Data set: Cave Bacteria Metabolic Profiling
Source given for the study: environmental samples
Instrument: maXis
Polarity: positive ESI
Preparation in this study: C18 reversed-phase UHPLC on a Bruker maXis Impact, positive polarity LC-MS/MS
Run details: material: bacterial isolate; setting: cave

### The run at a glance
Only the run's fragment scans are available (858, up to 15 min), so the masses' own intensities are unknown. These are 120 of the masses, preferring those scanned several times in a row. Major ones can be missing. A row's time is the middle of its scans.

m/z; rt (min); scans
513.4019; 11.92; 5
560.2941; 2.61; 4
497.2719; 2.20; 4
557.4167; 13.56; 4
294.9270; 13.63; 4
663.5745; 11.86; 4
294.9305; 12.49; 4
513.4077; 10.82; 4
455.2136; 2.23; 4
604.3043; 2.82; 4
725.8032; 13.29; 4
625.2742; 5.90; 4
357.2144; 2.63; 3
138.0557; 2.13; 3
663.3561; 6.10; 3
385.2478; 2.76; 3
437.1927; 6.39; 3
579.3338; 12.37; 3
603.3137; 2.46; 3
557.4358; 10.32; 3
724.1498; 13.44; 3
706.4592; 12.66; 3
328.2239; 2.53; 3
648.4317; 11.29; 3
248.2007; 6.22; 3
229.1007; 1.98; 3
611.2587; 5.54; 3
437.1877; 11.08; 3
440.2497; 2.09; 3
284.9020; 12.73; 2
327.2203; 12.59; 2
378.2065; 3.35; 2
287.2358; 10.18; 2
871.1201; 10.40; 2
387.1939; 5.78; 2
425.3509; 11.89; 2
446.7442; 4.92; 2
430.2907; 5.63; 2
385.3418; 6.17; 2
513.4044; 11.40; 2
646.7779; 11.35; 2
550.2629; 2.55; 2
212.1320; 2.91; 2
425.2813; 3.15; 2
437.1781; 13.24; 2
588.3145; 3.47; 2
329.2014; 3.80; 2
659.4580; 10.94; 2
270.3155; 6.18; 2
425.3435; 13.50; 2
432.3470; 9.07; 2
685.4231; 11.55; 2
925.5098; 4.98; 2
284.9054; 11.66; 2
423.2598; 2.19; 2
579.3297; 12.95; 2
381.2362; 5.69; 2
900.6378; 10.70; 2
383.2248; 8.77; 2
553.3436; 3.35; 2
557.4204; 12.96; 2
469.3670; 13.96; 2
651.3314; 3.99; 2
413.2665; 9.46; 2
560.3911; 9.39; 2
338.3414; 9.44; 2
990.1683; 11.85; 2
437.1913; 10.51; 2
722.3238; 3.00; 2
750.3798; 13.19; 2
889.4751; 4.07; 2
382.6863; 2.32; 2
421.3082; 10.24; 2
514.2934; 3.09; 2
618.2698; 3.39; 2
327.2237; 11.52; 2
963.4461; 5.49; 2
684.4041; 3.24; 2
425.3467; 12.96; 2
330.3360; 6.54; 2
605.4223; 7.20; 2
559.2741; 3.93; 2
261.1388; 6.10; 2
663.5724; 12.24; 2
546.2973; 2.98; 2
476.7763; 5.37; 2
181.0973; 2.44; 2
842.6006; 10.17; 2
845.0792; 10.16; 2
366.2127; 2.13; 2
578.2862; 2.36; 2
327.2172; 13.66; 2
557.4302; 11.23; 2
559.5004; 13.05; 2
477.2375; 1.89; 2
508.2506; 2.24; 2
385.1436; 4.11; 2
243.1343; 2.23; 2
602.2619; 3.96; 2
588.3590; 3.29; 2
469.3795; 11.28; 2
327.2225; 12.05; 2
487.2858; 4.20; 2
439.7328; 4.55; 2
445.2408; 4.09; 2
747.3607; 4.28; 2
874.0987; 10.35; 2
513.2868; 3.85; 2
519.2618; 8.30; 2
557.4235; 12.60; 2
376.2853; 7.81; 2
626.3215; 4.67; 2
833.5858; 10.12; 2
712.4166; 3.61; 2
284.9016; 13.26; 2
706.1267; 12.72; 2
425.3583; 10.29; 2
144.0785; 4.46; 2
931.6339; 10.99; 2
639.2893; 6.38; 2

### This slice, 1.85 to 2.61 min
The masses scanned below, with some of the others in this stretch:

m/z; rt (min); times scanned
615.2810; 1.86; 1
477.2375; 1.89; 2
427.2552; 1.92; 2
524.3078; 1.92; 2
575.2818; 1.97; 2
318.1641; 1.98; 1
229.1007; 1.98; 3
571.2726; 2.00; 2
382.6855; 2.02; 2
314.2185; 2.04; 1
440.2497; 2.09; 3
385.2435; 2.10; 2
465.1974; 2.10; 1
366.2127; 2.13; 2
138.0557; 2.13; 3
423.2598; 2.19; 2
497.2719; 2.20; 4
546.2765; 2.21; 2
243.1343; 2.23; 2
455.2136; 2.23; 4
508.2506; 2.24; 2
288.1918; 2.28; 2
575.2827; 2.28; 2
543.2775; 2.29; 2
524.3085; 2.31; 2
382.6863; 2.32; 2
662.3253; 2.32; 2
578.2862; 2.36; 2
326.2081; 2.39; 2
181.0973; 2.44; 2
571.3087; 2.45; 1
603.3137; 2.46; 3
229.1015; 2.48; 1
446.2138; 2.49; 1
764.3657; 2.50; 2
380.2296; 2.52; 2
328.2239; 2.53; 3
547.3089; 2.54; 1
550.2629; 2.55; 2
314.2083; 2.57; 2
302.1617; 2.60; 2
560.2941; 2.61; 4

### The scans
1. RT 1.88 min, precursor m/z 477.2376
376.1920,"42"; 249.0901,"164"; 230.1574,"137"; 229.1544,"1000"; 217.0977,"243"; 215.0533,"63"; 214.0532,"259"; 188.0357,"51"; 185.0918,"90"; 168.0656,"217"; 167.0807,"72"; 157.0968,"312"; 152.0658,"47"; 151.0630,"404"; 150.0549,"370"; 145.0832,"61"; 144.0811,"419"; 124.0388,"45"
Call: Likely formula C20H36N4O7S ([M+H]+, ion C20H37N4O7S+). Estimated probability 0.85. Likely class: Polypeptides. This scan alone may not settle the call.
Chance of each structure for C20H36N4O7S [M+H]+: CCC(C)C(NC(=O)C1CCCN1C(=O)C(CCS(C)=O)NC(=O)C(N)C(C)O)C(=O)O (in silico) 0.07; CC(C)CC(NC(=O)C1CCCN1C(=O)C(CCS(C)=O)NC(=O)C(N)C(C)O)C(=O)O (in silico) 0.03; not listed 0.90
Fragment ions: 124.0388 C6H6NO2+; 144.0811 C10H10N+; 150.0549 C8H8NO2+; 157.0968 C7H13N2O2+; 167.0807 C8H11N2O2+; 168.0656 C8H10NO3+; 185.0918 C8H13N2O3+; 214.0532 C9H12NO3S+; 217.0977 C12H13N2O2+; 229.1544 C11H21N2O3+; 376.1920 C16H30N3O5S+ loss of C4H7NO2

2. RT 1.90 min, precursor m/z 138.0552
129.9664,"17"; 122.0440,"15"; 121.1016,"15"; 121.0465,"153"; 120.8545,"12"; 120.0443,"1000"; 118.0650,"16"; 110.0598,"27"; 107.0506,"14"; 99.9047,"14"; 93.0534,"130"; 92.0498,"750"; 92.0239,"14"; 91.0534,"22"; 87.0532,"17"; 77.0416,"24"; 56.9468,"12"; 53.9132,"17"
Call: Ion formula C7H8NO2+; adduct and structure open. Estimated probability 1.00. Likely class: Benzene and substituted derivatives.
Fragment ions: 92.0498 C6H6N+ loss of CH2O2; 120.0443 C7H6NO+ loss of H2O

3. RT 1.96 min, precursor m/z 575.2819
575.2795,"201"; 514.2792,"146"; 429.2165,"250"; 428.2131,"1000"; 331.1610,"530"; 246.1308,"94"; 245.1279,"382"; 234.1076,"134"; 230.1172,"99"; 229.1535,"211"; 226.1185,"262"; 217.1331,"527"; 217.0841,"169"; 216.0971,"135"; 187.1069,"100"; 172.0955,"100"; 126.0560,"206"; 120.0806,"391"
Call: [M+H]+ of C27H38N6O8; probably NC(=O)CCC(NC(=O)C1CCCN1C(=O)C1CCCN1C(=O)C(N)Cc1ccccc1)C(=O)NC(CO)C(=O)O or a near isomer. Estimated probability 0.74. Likely class: Polypeptides.
Fragment ions: 120.0806 C8H10N+; 126.0560 C6H8NO2+; 187.1069 C8H15N2O3+; 216.0971 C8H14N3O4+; 217.1331 C13H17N2O+; 226.1185 C10H16N3O3+; 229.1535 C11H21N2O3+; 230.1172 C14H16NO2+; 234.1076 C8H16N3O5+; 245.1279 C14H17N2O2+; 575.2795 C27H39N6O8+ (precursor)

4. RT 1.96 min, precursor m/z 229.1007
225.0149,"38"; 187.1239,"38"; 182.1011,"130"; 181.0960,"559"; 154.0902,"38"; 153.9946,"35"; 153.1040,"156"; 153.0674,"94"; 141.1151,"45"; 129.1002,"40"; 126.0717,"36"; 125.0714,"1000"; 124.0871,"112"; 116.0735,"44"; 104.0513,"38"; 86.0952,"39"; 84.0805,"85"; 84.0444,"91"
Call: Likely formula C10H16N2O2S ([M+H]+, ion C10H17N2O2S+). This scan alone may not settle the call. Estimated probability 0.92.
Chance of each structure for C10H16N2O2S [M+H]+: cyclo(methionylpropyl), CSCCC1NC(=O)C2CCCN2C1=O 0.37; not listed 0.63
Fragment ions: 84.0444 C4H6NO+ loss of C6H11NOS; 84.0805 C5H10N+ loss of C5H7NO2S; 125.0714 C6H9N2O+ loss of C4H8OS; 153.0674 C7H9N2O2+ loss of C3H8S; 153.1040 C8H13N2O+ loss of C2H4OS; 181.0960 C9H13N2O2+ loss of CH4S

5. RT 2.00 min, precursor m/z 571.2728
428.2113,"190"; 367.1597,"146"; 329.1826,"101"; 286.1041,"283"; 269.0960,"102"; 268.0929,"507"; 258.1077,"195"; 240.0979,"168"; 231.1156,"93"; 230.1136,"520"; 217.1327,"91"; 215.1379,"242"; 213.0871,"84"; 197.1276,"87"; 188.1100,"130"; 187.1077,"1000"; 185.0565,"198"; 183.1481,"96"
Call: Tentative composition C24H39N6O10+. Another ion of the same compound would help confirm this. Estimated probability 0.68.
Fragment ions: 183.1481 C10H19N2O+; 187.1077 C8H15N2O3+; 197.1276 C10H17N2O2+; 215.1379 C10H19N2O3+; 217.1327 C13H17N2O+; 230.1136 C9H16N3O4+; 240.0979 C10H14N3O4+; 268.0929 C11H14N3O5+; 286.1041 C11H16N3O6+

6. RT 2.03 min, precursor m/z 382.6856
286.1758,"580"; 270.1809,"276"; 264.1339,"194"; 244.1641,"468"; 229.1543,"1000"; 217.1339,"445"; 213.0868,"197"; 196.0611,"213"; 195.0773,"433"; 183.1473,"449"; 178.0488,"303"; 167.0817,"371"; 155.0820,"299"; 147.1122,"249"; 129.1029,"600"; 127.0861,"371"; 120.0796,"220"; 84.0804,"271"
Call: By mass alone: 84.0804 C5H10N+. Often a marker: 84.0804 (lysine or pipecolate immonium); isomers are possible.

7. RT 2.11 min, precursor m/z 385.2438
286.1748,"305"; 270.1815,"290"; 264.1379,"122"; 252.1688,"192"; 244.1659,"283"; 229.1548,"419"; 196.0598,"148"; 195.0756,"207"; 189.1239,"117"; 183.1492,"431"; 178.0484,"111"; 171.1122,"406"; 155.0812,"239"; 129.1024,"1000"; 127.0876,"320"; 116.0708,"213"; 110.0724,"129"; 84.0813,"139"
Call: Likely formula C18H32N4O5 ([M+H]+, ion C18H33N4O5+). Estimated probability 0.89.
Fragment ions: 84.0813 C5H10N+; 110.0724 C5H8N3+; 116.0708 C5H10NO2+; 127.0876 C6H11N2O+; 129.1024 C6H13N2O+; 155.0812 C7H11N2O2+; 171.1122 C8H15N2O2+; 183.1492 C10H19N2O+; 189.1239 C8H17N2O3+ loss of C10H16N2O2; 195.0756 C9H11N2O3+ loss of C9H22N2O2; 196.0598 C9H10NO4+ loss of C9H23N3O; 229.1548 C11H21N2O3+ loss of C7H12N2O2; 244.1659 C11H22N3O3+ loss of C7H11NO2; 252.1688 C13H22N3O2+ loss of C5H11NO3; 270.1815 C13H24N3O3+ loss of C5H9NO2; 286.1748 C13H24N3O4+ loss of C5H9NO

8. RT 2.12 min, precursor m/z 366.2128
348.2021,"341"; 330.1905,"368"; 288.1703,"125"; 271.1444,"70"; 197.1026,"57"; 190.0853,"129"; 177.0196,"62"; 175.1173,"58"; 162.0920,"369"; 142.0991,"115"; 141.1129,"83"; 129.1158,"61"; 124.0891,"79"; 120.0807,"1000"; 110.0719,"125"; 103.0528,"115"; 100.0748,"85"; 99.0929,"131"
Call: Neutral losses: H2O to 348.2021, 2 H2O to 330.1905. By mass alone: 99.0929 C5H11N2+. Tentative formulas, best first: C17H28N5O4+, score 0.36.

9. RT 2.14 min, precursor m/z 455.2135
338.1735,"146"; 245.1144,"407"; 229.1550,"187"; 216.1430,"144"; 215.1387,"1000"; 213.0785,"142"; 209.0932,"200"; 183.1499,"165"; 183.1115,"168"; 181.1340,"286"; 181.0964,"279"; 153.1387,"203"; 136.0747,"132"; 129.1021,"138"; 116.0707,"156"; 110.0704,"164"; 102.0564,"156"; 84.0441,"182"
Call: Likely formula C20H30N4O8 ([M+H]+, ion C20H31N4O8+). Estimated probability 0.76.
Fragment ions: 84.0441 C4H6NO+; 102.0564 C4H8NO2+; 110.0704 C5H8N3+; 116.0707 C5H10NO2+; 129.1021 C6H13N2O+; 136.0747 C8H10NO+; 153.1387 C9H17N2+; 181.0964 C9H13N2O2+; 181.1340 C10H17N2O+; 183.1115 C9H15N2O2+; 183.1499 C10H19N2O+; 209.0932 C10H13N2O3+; 213.0785 C11H9N4O+; 215.1387 C10H19N2O3+; 229.1550 C11H21N2O3+; 245.1144 C10H17N2O5+; 338.1735 C16H24N3O5+ loss of C4H7NO3

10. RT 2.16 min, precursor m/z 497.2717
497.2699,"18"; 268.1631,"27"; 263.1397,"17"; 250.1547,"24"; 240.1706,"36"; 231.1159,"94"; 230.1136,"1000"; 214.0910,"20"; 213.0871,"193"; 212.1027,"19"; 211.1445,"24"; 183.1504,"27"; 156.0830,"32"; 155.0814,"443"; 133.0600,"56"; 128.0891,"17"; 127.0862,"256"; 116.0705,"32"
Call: [M+H]+ of C22H36N6O7; a weak lead is CCC(C)C(NC(=O)C1CCCN1C(=O)CN)C(=O)N1CCCC1C(=O)NC(CC(N)=O)C(=O)O or something close to it. Estimated probability 0.52. Likely class: Polypeptides.
Fragment ions: 127.0862 C6H11N2O+; 133.0600 C4H9N2O3+; 155.0814 C7H11N2O2+; 230.1136 C9H16N3O4+; 497.2699 C22H37N6O7+ (precursor)

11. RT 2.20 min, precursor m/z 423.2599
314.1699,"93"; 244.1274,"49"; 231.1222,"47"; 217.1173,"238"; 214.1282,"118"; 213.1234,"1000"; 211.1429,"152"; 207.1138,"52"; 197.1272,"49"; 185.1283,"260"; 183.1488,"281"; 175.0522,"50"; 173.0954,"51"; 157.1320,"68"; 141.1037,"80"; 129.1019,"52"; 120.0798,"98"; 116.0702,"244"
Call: Likely formula C21H34N4O5 ([M+H]+, ion C21H35N4O5+). Estimated probability 0.92. Likely class: Polypeptides. This scan alone may not settle the call.
Chance of each structure for C21H34N4O5 [M+H]+: CCC(C)C(NC(=O)C1CCCN1)C(=O)N1CCCC1C(=O)N1CCCC1C(=O)O (in silico) 0.07; CC(C)CC(NC(=O)C1CCCN1)C(=O)N1CCCC1C(=O)N1CCCC1C(=O)O (in silico) 0.04; not listed 0.89
Fragment ions: 116.0702 C5H10NO2+; 120.0798 C8H10N+; 129.1019 C6H13N2O+; 141.1037 C7H13N2O+; 157.1320 C8H17N2O+; 173.0954 C12H13O+; 175.0522 C9H7N2O2+; 183.1488 C10H19N2O+; 185.1283 C9H17N2O2+; 197.1272 C10H17N2O2+; 207.1138 C11H15N2O2+; 211.1429 C11H19N2O2+; 213.1234 C10H17N2O3+; 217.1173 C9H17N2O4+; 244.1274 C10H18N3O4+ loss of C11H17NO; 314.1699 C14H24N3O5+ loss of C7H11N

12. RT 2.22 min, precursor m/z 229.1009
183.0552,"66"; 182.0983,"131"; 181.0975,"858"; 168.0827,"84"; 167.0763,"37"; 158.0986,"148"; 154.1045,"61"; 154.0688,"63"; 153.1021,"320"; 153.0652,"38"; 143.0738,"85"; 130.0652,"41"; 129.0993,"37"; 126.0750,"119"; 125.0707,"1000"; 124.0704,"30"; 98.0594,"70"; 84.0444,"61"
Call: [M+H]+ of C10H16N2O2S; a weak lead is cyclo(methionylpropyl), CSCCC1NC(=O)C2CCCN2C1=O or something close to it. Estimated probability 0.56.
Fragment ions: 84.0444 C4H6NO+ loss of C6H11NOS; 98.0594 C5H8NO+ loss of C5H9NOS; 125.0707 C6H9N2O+ loss of C4H8OS; 130.0652 C9H8N+; 153.1021 C8H13N2O+ loss of C2H4OS; 154.0688 C8H12NS+ loss of C2H5NO2; 158.0986 C8H16NS+ loss of C2HNO2; 168.0827 C9H14NS+ loss of CH3NO2; 181.0975 C9H13N2O2+ loss of CH4S

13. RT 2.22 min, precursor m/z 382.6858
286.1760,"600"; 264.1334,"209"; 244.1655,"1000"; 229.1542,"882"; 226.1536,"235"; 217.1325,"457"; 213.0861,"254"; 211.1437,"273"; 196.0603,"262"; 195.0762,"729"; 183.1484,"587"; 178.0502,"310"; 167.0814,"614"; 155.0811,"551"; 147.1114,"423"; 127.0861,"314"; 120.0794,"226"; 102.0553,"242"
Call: By mass alone: 147.1114 C6H15N2O2+, 102.0553 C4H8NO2+.

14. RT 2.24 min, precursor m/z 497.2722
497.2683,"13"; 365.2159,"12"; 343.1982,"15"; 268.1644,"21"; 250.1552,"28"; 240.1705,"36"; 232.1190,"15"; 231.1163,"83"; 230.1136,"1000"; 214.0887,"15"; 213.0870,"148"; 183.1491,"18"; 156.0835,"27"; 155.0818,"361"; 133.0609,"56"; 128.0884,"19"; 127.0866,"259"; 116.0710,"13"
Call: [M+H]+ of C22H36N6O7; a weak lead is CCC(C)C(NC(=O)C1CCCN1C(=O)CN)C(=O)N1CCCC1C(=O)NC(CC(N)=O)C(=O)O or something close to it. Estimated probability 0.52. Likely class: Polypeptides.
Fragment ions: 127.0866 C6H11N2O+; 133.0609 C4H9N2O3+; 155.0818 C7H11N2O2+; 230.1136 C9H16N3O4+; 497.2683 C22H37N6O7+ (precursor)

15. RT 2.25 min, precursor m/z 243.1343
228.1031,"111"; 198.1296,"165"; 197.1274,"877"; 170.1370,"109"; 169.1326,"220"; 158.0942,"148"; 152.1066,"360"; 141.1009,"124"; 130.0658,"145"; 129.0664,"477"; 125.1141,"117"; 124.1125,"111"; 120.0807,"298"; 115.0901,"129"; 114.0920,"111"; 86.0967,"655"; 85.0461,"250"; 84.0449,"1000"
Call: Likely formula C11H18N2O4 ([M+H]+, ion C11H19N2O4+). Estimated probability 0.70. Likely class: Carboxylic acids and derivatives.
Chance of each structure for C11H18N2O4 [M+H]+: Pyroglutamylleucine, CC(C)CC(NC(=O)C1CCC(=O)N1)C(=O)O 0.10; CC(C)CC1NC(=O)C(CCC(=O)O)NC1=O 0.07; CC(C)CC1NC(=O)CNC(=O)C(C)OC1=O (in silico) 0.05; not listed 0.78
Fragment ions: 84.0449 C4H6NO+ loss of C7H13NO3; 86.0967 C5H12N+ loss of C6H7NO4; 114.0920 C6H12NO+ loss of C5H7NO3; 120.0807 C8H10N+ loss of C3H9NO4; 124.1125 C8H14N+ loss of C3H5NO4; 129.0664 C5H9N2O2+ loss of C6H10O2; 130.0658 C9H8N+; 141.1009 C7H13N2O+ loss of C4H6O3; 152.1066 C9H14NO+ loss of C2H5NO3; 169.1326 C9H17N2O+ loss of C2H2O3; 197.1274 C10H17N2O2+ loss of CH2O2

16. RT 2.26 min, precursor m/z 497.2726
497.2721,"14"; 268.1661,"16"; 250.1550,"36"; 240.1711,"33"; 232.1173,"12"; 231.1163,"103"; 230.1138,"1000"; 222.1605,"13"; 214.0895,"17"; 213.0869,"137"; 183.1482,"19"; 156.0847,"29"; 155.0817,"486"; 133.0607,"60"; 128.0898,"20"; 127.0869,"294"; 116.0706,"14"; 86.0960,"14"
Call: [M+H]+ of C22H36N6O7; a weak lead is CCC(C)C(NC(=O)C1CCCN1C(=O)CN)C(=O)N1CCCC1C(=O)NC(CC(N)=O)C(=O)O or something close to it. Estimated probability 0.52. Likely class: Polypeptides.
Fragment ions: 127.0869 C6H11N2O+; 133.0607 C4H9N2O3+; 155.0817 C7H11N2O2+; 230.1138 C9H16N3O4+; 497.2721 C22H37N6O7+ (precursor)

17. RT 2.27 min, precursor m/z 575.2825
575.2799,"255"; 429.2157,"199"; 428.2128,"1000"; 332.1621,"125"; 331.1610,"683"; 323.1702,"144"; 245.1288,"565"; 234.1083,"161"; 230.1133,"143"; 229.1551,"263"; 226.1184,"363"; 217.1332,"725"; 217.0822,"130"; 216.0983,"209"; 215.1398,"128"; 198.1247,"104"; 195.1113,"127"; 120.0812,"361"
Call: [M+H]+ of C27H38N6O8; probably NC(=O)CCC(NC(=O)C1CCCN1C(=O)C1CCCN1C(=O)C(N)Cc1ccccc1)C(=O)NC(CO)C(=O)O or a near isomer. Estimated probability 0.75. Likely class: Polypeptides.
Fragment ions: 120.0812 C8H10N+; 198.1247 C9H16N3O2+; 215.1398 C10H19N2O3+; 216.0983 C8H14N3O4+; 217.1332 C13H17N2O+; 226.1184 C10H16N3O3+; 229.1551 C11H21N2O3+; 230.1133 C9H16N3O4+; 234.1083 C8H16N3O5+; 245.1288 C14H17N2O2+; 575.2799 C27H39N6O8+ (precursor)

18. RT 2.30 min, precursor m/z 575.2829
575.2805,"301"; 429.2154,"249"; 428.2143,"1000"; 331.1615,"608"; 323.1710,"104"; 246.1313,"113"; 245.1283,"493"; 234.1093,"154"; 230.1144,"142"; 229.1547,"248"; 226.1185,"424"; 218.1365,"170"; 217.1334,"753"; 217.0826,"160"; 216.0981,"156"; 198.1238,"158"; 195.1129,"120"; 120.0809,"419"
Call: [M+H]+ of C27H38N6O8; probably NC(=O)CCC(NC(=O)C1CCCN1C(=O)C1CCCN1C(=O)C(N)Cc1ccccc1)C(=O)NC(CO)C(=O)O or a near isomer. Estimated probability 0.75. Likely class: Polypeptides.
Fragment ions: 120.0809 C8H10N+; 195.1129 C10H15N2O2+; 198.1238 C9H16N3O2+; 216.0981 C8H14N3O4+; 217.1334 C13H17N2O+; 226.1185 C10H16N3O3+; 229.1547 C11H21N2O3+; 230.1144 C9H16N3O4+; 234.1093 C8H16N3O5+; 245.1283 C14H17N2O2+; 575.2805 C27H39N6O8+ (precursor)

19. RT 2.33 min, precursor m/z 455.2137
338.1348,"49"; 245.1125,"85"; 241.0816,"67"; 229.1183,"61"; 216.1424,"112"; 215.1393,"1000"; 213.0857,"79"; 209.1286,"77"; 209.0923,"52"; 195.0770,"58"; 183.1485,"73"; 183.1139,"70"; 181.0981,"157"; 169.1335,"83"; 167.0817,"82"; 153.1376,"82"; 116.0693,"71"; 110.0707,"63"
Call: Likely formula C20H30N4O8 ([M+H]+, ion C20H31N4O8+). Estimated probability 0.90.
Chance of each structure for C20H30N4O8 [M+H]+: CC(C)C(NC(=O)C1CCCN1C(=O)C(CCC(=O)O)NC(=O)C1CCC(=O)N1)C(=O)O (in silico) 0.16; not listed 0.84
Fragment ions: 110.0707 C5H8N3+; 153.1376 C9H17N2+; 167.0817 C8H11N2O2+; 169.1335 C9H17N2O+; 181.0981 C9H13N2O2+; 183.1139 C9H15N2O2+; 183.1485 C10H19N2O+; 195.0770 C9H11N2O3+; 209.0923 C10H13N2O3+; 209.1286 C11H17N2O2+; 213.0857 C9H13N2O4+; 215.1393 C10H19N2O3+; 229.1183 C10H17N2O4+; 241.0816 C10H13N2O5+; 245.1125 C10H17N2O5+; 338.1348 C15H20N3O6+ loss of C5H11NO2

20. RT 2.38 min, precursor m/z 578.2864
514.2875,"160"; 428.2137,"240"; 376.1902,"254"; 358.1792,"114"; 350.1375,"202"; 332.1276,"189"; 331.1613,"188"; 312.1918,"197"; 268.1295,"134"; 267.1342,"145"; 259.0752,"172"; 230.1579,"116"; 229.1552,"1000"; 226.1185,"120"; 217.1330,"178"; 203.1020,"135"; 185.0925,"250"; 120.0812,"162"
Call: Likely formula C24H43N5O9S ([M+H]+, ion C24H44N5O9S+). Estimated probability 0.85.
Fragment ions: 120.0812 C8H10N+; 185.0925 C8H13N2O3+; 203.1020 C8H15N2O4+; 217.1330 C13H17N2O+; 226.1185 C10H16N3O3+; 229.1552 C11H21N2O3+; 267.1342 C13H19N2O4+; 268.1295 C12H18N3O4+

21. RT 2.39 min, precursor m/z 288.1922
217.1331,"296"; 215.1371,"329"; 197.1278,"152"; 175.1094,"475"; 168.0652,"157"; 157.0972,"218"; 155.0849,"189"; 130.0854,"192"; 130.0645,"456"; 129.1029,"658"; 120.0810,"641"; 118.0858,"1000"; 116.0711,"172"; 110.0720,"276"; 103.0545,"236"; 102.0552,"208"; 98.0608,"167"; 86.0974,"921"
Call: Likely formula C13H25N3O4 ([M+H]+, ion C13H26N3O4+). This scan alone may not settle the call. Estimated probability 0.87.
Chance of each structure for C13H25N3O4 [M+H]+: Ile-Gly-Val, CCC(C)C(N)C(=O)NCC(=O)NC(C(=O)O)C(C)C 0.11; not listed 0.89
Fragment ions: 86.0974 C5H12N+; 98.0608 C5H8NO+ loss of C8H18N2O3; 102.0552 C4H8NO2+ loss of C9H18N2O2; 103.0545 C8H7+; 110.0720 C5H8N3+ loss of C8H18O4; 116.0711 C5H10NO2+ loss of C8H16N2O2; 118.0858 C5H12NO2+ loss of C8H14N2O2; 120.0810 C8H10N+; 129.1029 C6H13N2O+ loss of C7H13NO3; 130.0645 C9H8N+; 130.0854 C6H12NO2+ loss of C7H14N2O2; 155.0849 C12H11+; 157.0972 C7H13N2O2+ loss of C6H13NO2; 175.1094 C7H15N2O3+ loss of C6H11NO; 197.1278 C10H17N2O2+ loss of C3H9NO2; 215.1371 C10H19N2O3+ loss of C3H7NO; 217.1331 C13H17N2O+

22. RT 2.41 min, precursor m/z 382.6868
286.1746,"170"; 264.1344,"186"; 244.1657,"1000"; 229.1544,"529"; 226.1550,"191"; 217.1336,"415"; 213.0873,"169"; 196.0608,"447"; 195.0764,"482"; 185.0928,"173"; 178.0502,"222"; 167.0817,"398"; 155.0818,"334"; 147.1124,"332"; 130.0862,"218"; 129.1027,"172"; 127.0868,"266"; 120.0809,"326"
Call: Unknown.

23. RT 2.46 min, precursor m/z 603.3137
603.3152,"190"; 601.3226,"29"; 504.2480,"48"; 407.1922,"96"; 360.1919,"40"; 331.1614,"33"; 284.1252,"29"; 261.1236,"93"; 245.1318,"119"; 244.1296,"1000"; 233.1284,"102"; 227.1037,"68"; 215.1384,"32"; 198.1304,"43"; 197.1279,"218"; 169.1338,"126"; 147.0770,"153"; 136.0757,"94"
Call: [M+H]+ of C29H42N6O8; probably CC(C)C(N)C(=O)N1CCCC1C(=O)NC(Cc1ccc(O)cc1)C(=O)N1CCCC1C(=O)NC(CCC(N)=O)C(=O)O or a near isomer. Estimated probability 0.76. Likely class: Polypeptides.
Fragment ions: 136.0757 C8H10NO+; 147.0770 C5H11N2O3+; 169.1338 C9H17N2O+; 197.1279 C10H17N2O2+; 233.1284 C13H17N2O2+; 244.1296 C10H18N3O4+; 261.1236 C14H17N2O3+; 504.2480 C24H34N5O7+ loss of C5H9NO; 603.3152 C29H43N6O8+ (precursor)

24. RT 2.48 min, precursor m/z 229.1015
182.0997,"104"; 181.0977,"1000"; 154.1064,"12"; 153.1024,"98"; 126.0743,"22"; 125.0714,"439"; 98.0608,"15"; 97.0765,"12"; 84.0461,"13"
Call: [M+H]+ of C10H16N2O2S; a weak lead is cyclo(methionylpropyl), CSCCC1NC(=O)C2CCCN2C1=O or something close to it. Estimated probability 0.60.
Fragment ions: 125.0714 C6H9N2O+ loss of C4H8OS; 153.1024 C8H13N2O+ loss of C2H4OS; 181.0977 C9H13N2O2+ loss of CH4S

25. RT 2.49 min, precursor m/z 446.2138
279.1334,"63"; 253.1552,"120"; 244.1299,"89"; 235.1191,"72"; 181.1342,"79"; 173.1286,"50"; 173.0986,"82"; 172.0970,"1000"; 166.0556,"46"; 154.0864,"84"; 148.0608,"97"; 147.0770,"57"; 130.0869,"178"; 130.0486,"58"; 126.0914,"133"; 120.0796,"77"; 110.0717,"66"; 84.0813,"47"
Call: Tentative formulas, best first: C19H32N3O9+, score 0.10.

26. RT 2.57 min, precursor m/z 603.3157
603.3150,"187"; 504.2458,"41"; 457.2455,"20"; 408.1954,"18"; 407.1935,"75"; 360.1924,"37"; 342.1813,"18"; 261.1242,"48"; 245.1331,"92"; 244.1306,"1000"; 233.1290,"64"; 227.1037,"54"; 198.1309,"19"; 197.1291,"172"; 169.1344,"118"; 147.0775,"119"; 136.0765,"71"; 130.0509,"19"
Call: [M+H]+ of C29H42N6O8; probably CC(C)C(N)C(=O)N1CCCC1C(=O)NC(Cc1ccc(O)cc1)C(=O)N1CCCC1C(=O)NC(CCC(N)=O)C(=O)O or a near isomer. Estimated probability 0.78. Likely class: Polypeptides.
Fragment ions: 136.0765 C8H10NO+; 147.0775 C5H11N2O3+; 169.1344 C9H17N2O+; 197.1291 C10H17N2O2+; 233.1290 C13H17N2O2+; 261.1242 C14H17N2O3+; 504.2458 C24H34N5O7+ loss of C5H9NO; 603.3150 C29H43N6O8+ (precursor)

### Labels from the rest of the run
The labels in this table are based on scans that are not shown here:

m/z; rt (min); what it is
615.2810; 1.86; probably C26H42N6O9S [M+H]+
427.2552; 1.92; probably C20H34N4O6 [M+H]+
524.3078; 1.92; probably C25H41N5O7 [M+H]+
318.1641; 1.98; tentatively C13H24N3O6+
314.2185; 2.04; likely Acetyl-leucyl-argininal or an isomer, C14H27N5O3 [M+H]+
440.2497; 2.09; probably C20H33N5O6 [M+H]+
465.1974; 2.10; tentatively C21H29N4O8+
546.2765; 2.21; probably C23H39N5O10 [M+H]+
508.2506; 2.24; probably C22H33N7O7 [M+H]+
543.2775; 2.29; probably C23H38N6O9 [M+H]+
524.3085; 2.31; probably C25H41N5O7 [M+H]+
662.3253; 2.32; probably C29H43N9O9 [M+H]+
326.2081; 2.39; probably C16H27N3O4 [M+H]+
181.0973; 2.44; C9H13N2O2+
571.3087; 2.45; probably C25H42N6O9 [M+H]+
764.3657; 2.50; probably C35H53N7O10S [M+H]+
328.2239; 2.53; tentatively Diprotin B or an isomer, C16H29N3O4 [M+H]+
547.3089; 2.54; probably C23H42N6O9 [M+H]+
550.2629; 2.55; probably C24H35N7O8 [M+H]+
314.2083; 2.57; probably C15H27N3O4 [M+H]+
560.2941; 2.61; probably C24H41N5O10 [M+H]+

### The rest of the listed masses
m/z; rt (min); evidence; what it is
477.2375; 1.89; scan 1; probably C20H36N4O7S [M+H]+
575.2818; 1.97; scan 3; likely NC(=O)CCC(NC(=O)C1CCCN1C(=O)C1CCCN1C(=O)C(N)Cc1ccccc1)C(=O)NC(CO)C(=O)O or an isomer, C27H38N6O8 [M+H]+
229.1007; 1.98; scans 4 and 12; tentatively cyclo(methionylpropyl) or an isomer, C10H16N2O2S [M+H]+
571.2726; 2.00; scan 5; tentatively C24H39N6O10+
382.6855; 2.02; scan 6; not assigned
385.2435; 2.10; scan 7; probably C18H32N4O5 [M+H]+
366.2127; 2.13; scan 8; not assigned
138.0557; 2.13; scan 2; C7H8NO2+
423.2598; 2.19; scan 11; probably C21H34N4O5 [M+H]+
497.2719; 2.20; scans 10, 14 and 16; tentatively CCC(C)C(NC(=O)C1CCCN1C(=O)CN)C(=O)N1CCCC1C(=O)NC(CC(N)=O)C(=O)O or an isomer, C22H36N6O7 [M+H]+
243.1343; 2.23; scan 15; probably C11H18N2O4 [M+H]+
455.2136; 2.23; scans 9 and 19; probably C20H30N4O8 [M+H]+
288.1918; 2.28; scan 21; probably C13H25N3O4 [M+H]+
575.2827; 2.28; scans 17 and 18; likely NC(=O)CCC(NC(=O)C1CCCN1C(=O)C1CCCN1C(=O)C(N)Cc1ccccc1)C(=O)NC(CO)C(=O)O or an isomer, C27H38N6O8 [M+H]+
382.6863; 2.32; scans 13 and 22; not assigned
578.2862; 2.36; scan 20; probably C24H43N5O9S [M+H]+
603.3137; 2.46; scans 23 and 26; likely CC(C)C(N)C(=O)N1CCCC1C(=O)NC(Cc1ccc(O)cc1)C(=O)N1CCCC1C(=O)NC(CCC(N)=O)C(=O)O or an isomer, C29H42N6O8 [M+H]+
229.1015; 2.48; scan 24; tentatively cyclo(methionylpropyl) or an isomer, C10H16N2O2S [M+H]+
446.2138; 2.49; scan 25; not assigned
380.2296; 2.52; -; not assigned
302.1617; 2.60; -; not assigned